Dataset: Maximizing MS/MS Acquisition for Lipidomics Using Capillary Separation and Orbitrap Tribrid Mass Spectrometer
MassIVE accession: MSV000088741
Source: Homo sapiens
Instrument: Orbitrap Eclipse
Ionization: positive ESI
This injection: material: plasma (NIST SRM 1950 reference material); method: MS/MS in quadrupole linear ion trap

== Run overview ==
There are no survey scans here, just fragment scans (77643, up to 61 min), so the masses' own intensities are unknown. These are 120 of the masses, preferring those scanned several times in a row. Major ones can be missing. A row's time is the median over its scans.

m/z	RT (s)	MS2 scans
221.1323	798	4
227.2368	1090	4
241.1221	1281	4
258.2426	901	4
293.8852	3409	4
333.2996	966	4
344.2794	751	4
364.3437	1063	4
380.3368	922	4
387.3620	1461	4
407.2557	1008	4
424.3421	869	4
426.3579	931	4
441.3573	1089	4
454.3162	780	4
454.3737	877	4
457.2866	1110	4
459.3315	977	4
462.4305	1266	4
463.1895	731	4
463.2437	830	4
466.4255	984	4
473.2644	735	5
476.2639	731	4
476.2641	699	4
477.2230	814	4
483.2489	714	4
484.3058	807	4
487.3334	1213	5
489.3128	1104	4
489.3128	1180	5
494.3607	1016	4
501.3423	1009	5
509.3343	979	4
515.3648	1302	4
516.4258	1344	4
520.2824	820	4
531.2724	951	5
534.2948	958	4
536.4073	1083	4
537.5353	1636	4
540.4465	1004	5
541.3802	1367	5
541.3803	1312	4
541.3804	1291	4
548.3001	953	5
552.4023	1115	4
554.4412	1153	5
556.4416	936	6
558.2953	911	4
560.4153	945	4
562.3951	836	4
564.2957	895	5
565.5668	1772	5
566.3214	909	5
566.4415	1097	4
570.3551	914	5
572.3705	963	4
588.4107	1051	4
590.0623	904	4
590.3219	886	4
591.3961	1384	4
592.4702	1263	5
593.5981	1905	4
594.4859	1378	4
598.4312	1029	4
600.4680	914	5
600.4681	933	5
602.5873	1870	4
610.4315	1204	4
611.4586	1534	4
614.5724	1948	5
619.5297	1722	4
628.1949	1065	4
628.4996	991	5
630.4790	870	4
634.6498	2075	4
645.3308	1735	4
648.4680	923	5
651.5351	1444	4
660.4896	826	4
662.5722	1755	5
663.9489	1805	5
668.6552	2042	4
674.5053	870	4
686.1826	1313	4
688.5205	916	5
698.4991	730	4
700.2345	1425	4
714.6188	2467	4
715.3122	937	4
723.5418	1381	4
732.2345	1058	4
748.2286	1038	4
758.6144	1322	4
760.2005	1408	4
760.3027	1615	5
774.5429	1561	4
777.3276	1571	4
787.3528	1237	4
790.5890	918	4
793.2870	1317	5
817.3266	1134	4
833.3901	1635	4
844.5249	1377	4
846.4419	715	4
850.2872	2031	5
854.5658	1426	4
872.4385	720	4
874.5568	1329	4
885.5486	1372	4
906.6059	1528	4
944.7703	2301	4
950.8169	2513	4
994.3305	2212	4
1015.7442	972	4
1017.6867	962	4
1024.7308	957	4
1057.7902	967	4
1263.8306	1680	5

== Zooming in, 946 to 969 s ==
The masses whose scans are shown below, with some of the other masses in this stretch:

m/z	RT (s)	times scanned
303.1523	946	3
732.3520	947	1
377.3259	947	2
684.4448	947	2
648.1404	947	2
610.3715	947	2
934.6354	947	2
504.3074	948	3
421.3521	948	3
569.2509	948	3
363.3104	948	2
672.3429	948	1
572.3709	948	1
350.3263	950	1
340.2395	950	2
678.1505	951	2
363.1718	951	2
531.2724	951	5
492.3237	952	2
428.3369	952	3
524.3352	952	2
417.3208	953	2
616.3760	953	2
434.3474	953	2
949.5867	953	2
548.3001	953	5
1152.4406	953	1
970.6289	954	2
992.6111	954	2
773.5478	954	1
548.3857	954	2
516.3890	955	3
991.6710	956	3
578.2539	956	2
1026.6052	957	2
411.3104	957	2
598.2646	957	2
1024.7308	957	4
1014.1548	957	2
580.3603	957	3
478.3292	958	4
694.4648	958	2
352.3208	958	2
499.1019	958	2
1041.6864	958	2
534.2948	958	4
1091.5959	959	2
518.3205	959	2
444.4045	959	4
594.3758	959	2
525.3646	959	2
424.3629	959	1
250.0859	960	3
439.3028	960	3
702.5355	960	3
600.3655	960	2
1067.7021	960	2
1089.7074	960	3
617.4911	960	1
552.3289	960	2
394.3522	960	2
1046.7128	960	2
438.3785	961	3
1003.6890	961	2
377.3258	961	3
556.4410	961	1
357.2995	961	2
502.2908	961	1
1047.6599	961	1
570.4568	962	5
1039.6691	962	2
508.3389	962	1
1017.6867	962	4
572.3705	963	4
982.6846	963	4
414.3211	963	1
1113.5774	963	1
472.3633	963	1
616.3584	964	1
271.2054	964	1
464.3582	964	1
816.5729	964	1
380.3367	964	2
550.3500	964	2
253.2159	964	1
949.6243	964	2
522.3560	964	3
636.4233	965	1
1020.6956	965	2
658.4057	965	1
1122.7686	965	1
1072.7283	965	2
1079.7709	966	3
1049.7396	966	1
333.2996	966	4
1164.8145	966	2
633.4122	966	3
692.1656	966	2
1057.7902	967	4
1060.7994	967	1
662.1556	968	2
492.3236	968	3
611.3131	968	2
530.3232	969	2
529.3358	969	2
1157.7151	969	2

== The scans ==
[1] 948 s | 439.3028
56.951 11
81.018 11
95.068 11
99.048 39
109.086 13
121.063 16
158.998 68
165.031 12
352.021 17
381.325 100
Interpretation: Best ion formula, uncertain: C23H44NaO6+. This ion alone may not settle the call. Some main peaks are unassigned, so the spectrum may be mixed.

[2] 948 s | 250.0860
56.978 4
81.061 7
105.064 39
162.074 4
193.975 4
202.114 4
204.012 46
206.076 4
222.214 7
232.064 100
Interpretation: Composition C16H12NO2+; not identified further. This scan alone may not settle the call. Some main peaks are unassigned, so the spectrum may be mixed.

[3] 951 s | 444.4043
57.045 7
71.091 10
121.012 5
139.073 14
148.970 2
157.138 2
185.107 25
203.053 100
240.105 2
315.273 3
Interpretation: Best ion formula, uncertain: C26H54NO4+. This scan alone may not settle the call. Some main peaks are unassigned, so the spectrum may be mixed.

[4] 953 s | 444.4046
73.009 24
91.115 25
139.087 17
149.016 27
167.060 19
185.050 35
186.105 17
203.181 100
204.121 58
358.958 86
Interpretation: Best ion formula, uncertain: C26H54NO4+. Some main peaks are unassigned, so the spectrum may be mixed.

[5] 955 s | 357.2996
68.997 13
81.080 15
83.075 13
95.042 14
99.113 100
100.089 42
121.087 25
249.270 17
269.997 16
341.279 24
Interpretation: Best ion formula, uncertain: C21H41O4+. Some main peaks are unassigned, so the spectrum may be mixed.

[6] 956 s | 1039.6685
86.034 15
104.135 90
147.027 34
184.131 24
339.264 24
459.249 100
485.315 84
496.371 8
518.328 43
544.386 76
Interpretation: A weak lead: LPC 18:2, C26H50NO7P, [2M+H]+. This ion alone may not settle the call. Estimated probability 0.61.

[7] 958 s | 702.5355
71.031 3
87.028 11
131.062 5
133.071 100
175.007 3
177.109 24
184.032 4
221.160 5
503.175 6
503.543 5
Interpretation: Composition C35H76NO12+; not identified further. This scan alone may not settle the call.

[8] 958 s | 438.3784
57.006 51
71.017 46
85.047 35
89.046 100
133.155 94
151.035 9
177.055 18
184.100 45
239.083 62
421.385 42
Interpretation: Composition C23H52NO6+; not identified further. This scan alone may not settle the call. Some main peaks are unassigned, so the spectrum may be mixed.

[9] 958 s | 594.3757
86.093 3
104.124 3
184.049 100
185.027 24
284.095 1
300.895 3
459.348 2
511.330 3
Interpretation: Composition C29H57NO9P+; not identified further. Estimated probability 0.95. Likely class: Glycerophospholipids. This scan alone may not settle the call.

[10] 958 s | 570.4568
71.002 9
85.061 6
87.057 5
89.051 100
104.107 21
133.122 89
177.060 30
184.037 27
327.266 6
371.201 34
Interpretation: Composition C29H64NO9+; not identified further. This scan alone may not settle the call.

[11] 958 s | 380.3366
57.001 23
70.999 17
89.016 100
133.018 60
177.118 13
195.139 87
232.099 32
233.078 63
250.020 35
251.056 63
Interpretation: Composition C20H46NO5+; not identified further. This scan alone may not settle the call. Some main peaks are unassigned, so the spectrum may be mixed.

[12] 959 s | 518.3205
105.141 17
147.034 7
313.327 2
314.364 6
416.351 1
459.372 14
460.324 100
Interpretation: Formula candidates: C24H50NNaO7P+, score 0.31. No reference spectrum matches.

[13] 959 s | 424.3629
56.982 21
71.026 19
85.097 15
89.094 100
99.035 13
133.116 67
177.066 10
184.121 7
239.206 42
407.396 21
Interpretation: Composition C22H50NO6+; not identified further. This scan alone may not settle the call. Some main peaks are unassigned, so the spectrum may be mixed.

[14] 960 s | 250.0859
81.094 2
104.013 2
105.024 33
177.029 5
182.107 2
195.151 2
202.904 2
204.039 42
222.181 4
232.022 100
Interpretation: Composition C16H12NO2+; not identified further. This scan alone may not settle the call. Some main peaks are unassigned, so the spectrum may be mixed.

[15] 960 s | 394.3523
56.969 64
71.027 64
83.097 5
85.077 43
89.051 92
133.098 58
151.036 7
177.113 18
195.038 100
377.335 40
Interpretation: Composition C21H48NO5+; not identified further. This scan alone may not settle the call. Some main peaks are unassigned, so the spectrum may be mixed.

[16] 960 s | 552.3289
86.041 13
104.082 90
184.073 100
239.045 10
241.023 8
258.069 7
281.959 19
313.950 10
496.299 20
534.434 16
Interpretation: Best ion formula, uncertain: C26H51NO9P+. Estimated probability 0.54.
Fragment ions:
m/z 184.073 C5H15NO4P+

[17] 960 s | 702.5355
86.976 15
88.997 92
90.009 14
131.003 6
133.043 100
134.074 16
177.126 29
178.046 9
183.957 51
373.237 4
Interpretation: Composition C35H76NO12+; not identified further. This scan alone may not settle the call. Some main peaks are unassigned, so the spectrum may be mixed.

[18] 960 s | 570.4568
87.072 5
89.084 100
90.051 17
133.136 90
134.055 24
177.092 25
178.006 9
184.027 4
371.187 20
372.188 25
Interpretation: Composition C29H64NO9+; not identified further. This scan alone may not settle the call. Some main peaks are unassigned, so the spectrum may be mixed.

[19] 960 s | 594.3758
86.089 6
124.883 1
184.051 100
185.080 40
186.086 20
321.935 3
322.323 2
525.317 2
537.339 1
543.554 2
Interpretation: Probably PC 21:1;O, C29H56NO9P, as [M+H]+. This scan alone may not settle the call. Estimated probability 0.75.
Fragment ions:
m/z 185.080 C9H13O4+

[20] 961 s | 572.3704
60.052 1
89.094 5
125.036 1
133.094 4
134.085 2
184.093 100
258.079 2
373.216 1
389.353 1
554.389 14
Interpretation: Composition C30H55NO7P+; not identified further. This scan alone may not settle the call.

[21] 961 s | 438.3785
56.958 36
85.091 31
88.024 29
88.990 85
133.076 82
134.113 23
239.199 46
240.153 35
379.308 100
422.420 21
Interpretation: Composition C23H52NO6+; not identified further. This scan alone may not settle the call. Some main peaks are unassigned, so the spectrum may be mixed.

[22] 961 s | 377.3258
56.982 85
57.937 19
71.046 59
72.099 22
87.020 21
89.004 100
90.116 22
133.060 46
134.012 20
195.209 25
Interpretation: Composition C21H45O5+; not identified further. This scan alone may not settle the call. Some main peaks are unassigned, so the spectrum may be mixed.

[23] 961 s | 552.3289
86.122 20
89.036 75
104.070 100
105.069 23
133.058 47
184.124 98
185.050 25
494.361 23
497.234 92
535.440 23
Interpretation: Formula: undetermined. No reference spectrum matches.

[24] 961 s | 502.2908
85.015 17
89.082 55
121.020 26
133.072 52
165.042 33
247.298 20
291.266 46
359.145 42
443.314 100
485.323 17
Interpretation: Formula: undetermined. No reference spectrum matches.

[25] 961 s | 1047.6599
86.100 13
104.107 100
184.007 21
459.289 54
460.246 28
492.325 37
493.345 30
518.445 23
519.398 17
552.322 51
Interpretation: Probably PC 17:0, C25H50NO8P, as [2M+H]+. This ion alone may not settle the call. Estimated probability 0.75.
Fragment ions:
m/z 104.107 C5H14NO+
m/z 492.325 C35H42NO+

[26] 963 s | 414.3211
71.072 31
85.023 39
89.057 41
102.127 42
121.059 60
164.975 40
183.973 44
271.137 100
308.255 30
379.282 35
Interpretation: Best ion formula, uncertain: C23H44NO5+.

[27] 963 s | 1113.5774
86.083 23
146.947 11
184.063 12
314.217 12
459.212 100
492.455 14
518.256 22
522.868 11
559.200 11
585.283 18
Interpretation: Best ion formula, uncertain: C48H81N12O18+. Estimated probability 0.53.
Fragment ions:
m/z 184.063 C11H8N2O+•
m/z 314.217 C14H28N5O3+
m/z 492.455 C35H58N+

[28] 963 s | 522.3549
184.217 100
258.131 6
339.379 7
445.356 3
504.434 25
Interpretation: Composition C26H53NO7P+; not identified further. This scan alone may not settle the call.

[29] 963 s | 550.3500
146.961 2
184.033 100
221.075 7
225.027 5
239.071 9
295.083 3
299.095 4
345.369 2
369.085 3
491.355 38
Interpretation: Composition C27H53NO8P+; not identified further. This scan alone may not settle the call.

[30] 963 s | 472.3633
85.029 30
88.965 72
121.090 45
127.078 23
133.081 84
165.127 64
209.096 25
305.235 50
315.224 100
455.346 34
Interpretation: Formula: undetermined. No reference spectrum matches.

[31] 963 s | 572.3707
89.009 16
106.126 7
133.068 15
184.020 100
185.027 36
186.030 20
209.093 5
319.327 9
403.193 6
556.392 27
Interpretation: Composition C30H55NO7P+; not identified further. This scan alone may not settle the call. Some main peaks are unassigned, so the spectrum may be mixed.

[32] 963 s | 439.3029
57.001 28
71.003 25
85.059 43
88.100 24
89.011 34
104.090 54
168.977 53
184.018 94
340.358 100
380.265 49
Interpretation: Composition C23H44NaO6+; not identified further. This scan alone may not settle the call. Some main peaks are unassigned, so the spectrum may be mixed.

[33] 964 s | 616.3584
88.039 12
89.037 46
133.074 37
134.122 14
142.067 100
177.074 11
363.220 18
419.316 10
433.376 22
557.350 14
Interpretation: Comes out with scan 19, and the two masses fit one molecule, C29H56NO9P, as [M+H]+ there and [M+Na]+ here. The ion is then C29H56NNaO9P+.

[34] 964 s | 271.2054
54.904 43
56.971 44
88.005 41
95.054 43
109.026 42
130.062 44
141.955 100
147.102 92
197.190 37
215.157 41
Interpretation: Composition C19H27O+; not identified further. This scan alone may not settle the call. Some main peaks are unassigned, so the spectrum may be mixed.

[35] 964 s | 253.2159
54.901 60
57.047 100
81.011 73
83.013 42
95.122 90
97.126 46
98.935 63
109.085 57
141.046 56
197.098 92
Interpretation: Formula: undetermined. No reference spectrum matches.

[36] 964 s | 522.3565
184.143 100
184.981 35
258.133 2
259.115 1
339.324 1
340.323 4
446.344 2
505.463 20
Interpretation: Best ion formula, uncertain: C26H53NO7P+. This scan alone may not settle the call. Some main peaks are unassigned, so the spectrum may be mixed.

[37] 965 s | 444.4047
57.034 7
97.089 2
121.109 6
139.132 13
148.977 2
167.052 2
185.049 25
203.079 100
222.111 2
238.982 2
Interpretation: Composition C26H54NO4+; not identified further. This scan alone may not settle the call. Some main peaks are unassigned, so the spectrum may be mixed.

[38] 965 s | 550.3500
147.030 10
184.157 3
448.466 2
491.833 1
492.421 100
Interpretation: Composition C27H53NO8P+; not identified further. This scan alone may not settle the call. Some main peaks are unassigned, so the spectrum may be mixed.

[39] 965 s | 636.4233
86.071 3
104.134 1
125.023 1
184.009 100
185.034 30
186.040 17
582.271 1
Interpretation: Best ion formula, uncertain: C32H63NO9P+. This scan alone may not settle the call.

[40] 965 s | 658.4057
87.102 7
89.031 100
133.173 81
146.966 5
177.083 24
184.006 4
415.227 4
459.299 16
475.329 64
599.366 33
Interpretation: Composition C32H62NNaO9P+; not identified further. This ion alone may not settle the call. Some main peaks are unassigned, so the spectrum may be mixed.

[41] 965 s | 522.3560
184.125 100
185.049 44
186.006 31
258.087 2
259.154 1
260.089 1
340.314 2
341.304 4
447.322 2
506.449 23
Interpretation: Composition C26H53NO7P+; not identified further. Estimated probability 0.97. Likely class: Glycerophospholipids. This scan alone may not settle the call.

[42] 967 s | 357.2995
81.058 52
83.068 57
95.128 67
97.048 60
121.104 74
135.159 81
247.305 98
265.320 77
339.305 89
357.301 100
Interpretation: Best ion formula, uncertain: C21H41O4+. This scan alone may not settle the call. Some main peaks are unassigned, so the spectrum may be mixed.

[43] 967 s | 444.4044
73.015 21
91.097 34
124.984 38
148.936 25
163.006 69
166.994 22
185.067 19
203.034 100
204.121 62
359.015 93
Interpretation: Best ion formula, uncertain: C26H54NO4+. Some main peaks are unassigned, so the spectrum may be mixed.

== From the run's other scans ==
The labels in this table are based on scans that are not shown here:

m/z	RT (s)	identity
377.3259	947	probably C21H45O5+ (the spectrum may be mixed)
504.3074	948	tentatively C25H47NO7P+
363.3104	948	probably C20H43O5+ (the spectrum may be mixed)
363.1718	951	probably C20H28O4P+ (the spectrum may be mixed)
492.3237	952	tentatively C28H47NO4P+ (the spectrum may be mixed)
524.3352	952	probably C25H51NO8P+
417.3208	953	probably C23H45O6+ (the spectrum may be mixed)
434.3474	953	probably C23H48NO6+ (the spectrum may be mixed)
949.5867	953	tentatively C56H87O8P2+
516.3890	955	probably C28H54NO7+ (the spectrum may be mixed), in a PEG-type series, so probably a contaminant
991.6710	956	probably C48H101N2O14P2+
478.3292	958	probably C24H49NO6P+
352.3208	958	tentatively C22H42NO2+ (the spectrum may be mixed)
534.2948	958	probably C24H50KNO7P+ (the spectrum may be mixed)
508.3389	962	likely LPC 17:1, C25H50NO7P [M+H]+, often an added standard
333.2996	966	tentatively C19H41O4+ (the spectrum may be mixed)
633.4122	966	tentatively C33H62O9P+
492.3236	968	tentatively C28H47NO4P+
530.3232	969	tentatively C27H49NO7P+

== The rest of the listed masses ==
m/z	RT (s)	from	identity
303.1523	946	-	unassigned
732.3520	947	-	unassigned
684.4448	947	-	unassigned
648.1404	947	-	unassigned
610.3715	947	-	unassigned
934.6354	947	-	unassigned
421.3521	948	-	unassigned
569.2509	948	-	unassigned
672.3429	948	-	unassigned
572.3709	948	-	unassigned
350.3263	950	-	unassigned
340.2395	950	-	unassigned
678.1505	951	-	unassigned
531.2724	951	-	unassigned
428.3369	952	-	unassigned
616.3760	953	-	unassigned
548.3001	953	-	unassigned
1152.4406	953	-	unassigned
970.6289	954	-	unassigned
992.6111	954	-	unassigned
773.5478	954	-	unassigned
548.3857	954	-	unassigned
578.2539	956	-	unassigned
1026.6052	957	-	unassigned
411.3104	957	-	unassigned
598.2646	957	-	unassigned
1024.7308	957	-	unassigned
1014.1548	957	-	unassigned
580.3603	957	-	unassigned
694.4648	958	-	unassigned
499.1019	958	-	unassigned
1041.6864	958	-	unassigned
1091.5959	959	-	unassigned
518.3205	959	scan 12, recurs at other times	unassigned (perhaps background, or a peak's tail)
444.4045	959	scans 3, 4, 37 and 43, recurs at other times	tentatively C26H54NO4+ (the spectrum may be mixed) (perhaps background, or a peak's tail)
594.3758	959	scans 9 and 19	likely PC 21:1;O, C29H56NO9P [M+H]+
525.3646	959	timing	probably [M+NH4]+ of the molecule that gives 508.3389 (likely LPC 17:1), often an added standard
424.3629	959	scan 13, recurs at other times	probably C22H50NO6+ (the spectrum may be mixed) (perhaps background, or a peak's tail)
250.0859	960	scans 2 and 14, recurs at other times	probably C16H12NO2+ (the spectrum may be mixed) (perhaps background, or a peak's tail)
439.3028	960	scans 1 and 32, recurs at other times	tentatively C23H44NaO6+ (the spectrum may be mixed) (perhaps background, or a peak's tail)
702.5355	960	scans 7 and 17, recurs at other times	probably C35H76NO12+ (perhaps background, or a peak's tail)
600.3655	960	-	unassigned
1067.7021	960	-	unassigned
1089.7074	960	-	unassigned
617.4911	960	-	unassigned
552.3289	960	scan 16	tentatively C26H51NO9P+
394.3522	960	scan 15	probably C21H48NO5+ (the spectrum may be mixed)
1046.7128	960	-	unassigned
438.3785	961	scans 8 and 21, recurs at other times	probably C23H52NO6+ (the spectrum may be mixed) (perhaps background, or a peak's tail)
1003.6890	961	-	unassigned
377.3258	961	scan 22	probably C21H45O5+ (the spectrum may be mixed)
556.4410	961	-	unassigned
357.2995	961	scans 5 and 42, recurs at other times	tentatively C21H41O4+ (the spectrum may be mixed) (perhaps background, or a peak's tail)
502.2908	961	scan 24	unassigned
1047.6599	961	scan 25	likely PC 17:0, C25H50NO8P [2M+H]+
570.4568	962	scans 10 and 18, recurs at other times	probably C29H64NO9+ (perhaps background, or a peak's tail)
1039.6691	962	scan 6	tentatively LPC 18:2, C26H50NO7P [2M+H]+
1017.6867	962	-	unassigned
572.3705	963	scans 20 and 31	probably C30H55NO7P+
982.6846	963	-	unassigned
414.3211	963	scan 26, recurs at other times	tentatively C23H44NO5+ (perhaps background, or a peak's tail)
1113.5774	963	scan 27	tentatively C48H81N12O18+
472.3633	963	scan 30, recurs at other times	unassigned (perhaps background, or a peak's tail)
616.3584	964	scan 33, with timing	probably [M+Na]+ of the molecule that gives 594.3758 (likely PC 21:1;O)
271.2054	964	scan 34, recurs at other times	probably C19H27O+ (the spectrum may be mixed) (perhaps background, or a peak's tail)
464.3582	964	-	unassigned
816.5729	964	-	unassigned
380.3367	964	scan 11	probably C20H46NO5+ (the spectrum may be mixed)
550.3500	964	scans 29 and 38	probably C27H53NO8P+
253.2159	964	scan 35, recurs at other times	unassigned (perhaps background, or a peak's tail)
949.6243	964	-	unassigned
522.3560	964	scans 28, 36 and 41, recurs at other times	probably C26H53NO7P+ (perhaps background, or a peak's tail)
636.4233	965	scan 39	tentatively C32H63NO9P+
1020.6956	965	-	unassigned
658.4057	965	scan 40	probably C32H62NNaO9P+ (the spectrum may be mixed)
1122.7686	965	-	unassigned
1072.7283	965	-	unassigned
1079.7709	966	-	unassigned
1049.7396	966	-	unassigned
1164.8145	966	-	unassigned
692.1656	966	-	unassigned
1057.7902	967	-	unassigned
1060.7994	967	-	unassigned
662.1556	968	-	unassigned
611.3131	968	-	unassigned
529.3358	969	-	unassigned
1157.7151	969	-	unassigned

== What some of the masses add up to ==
- At 959 s, 2 masses probably come from one molecule, likely PC 21:1;O (C29H56NO9P): 594.3758 [M+H]+ and 616.3584 [M+Na]+.
- At 962 s, 2 masses probably come from one molecule, likely LPC 17:1 (C25H50NO7P), often an added standard: 508.3389 [M+H]+ and 525.3646 [M+NH4]+.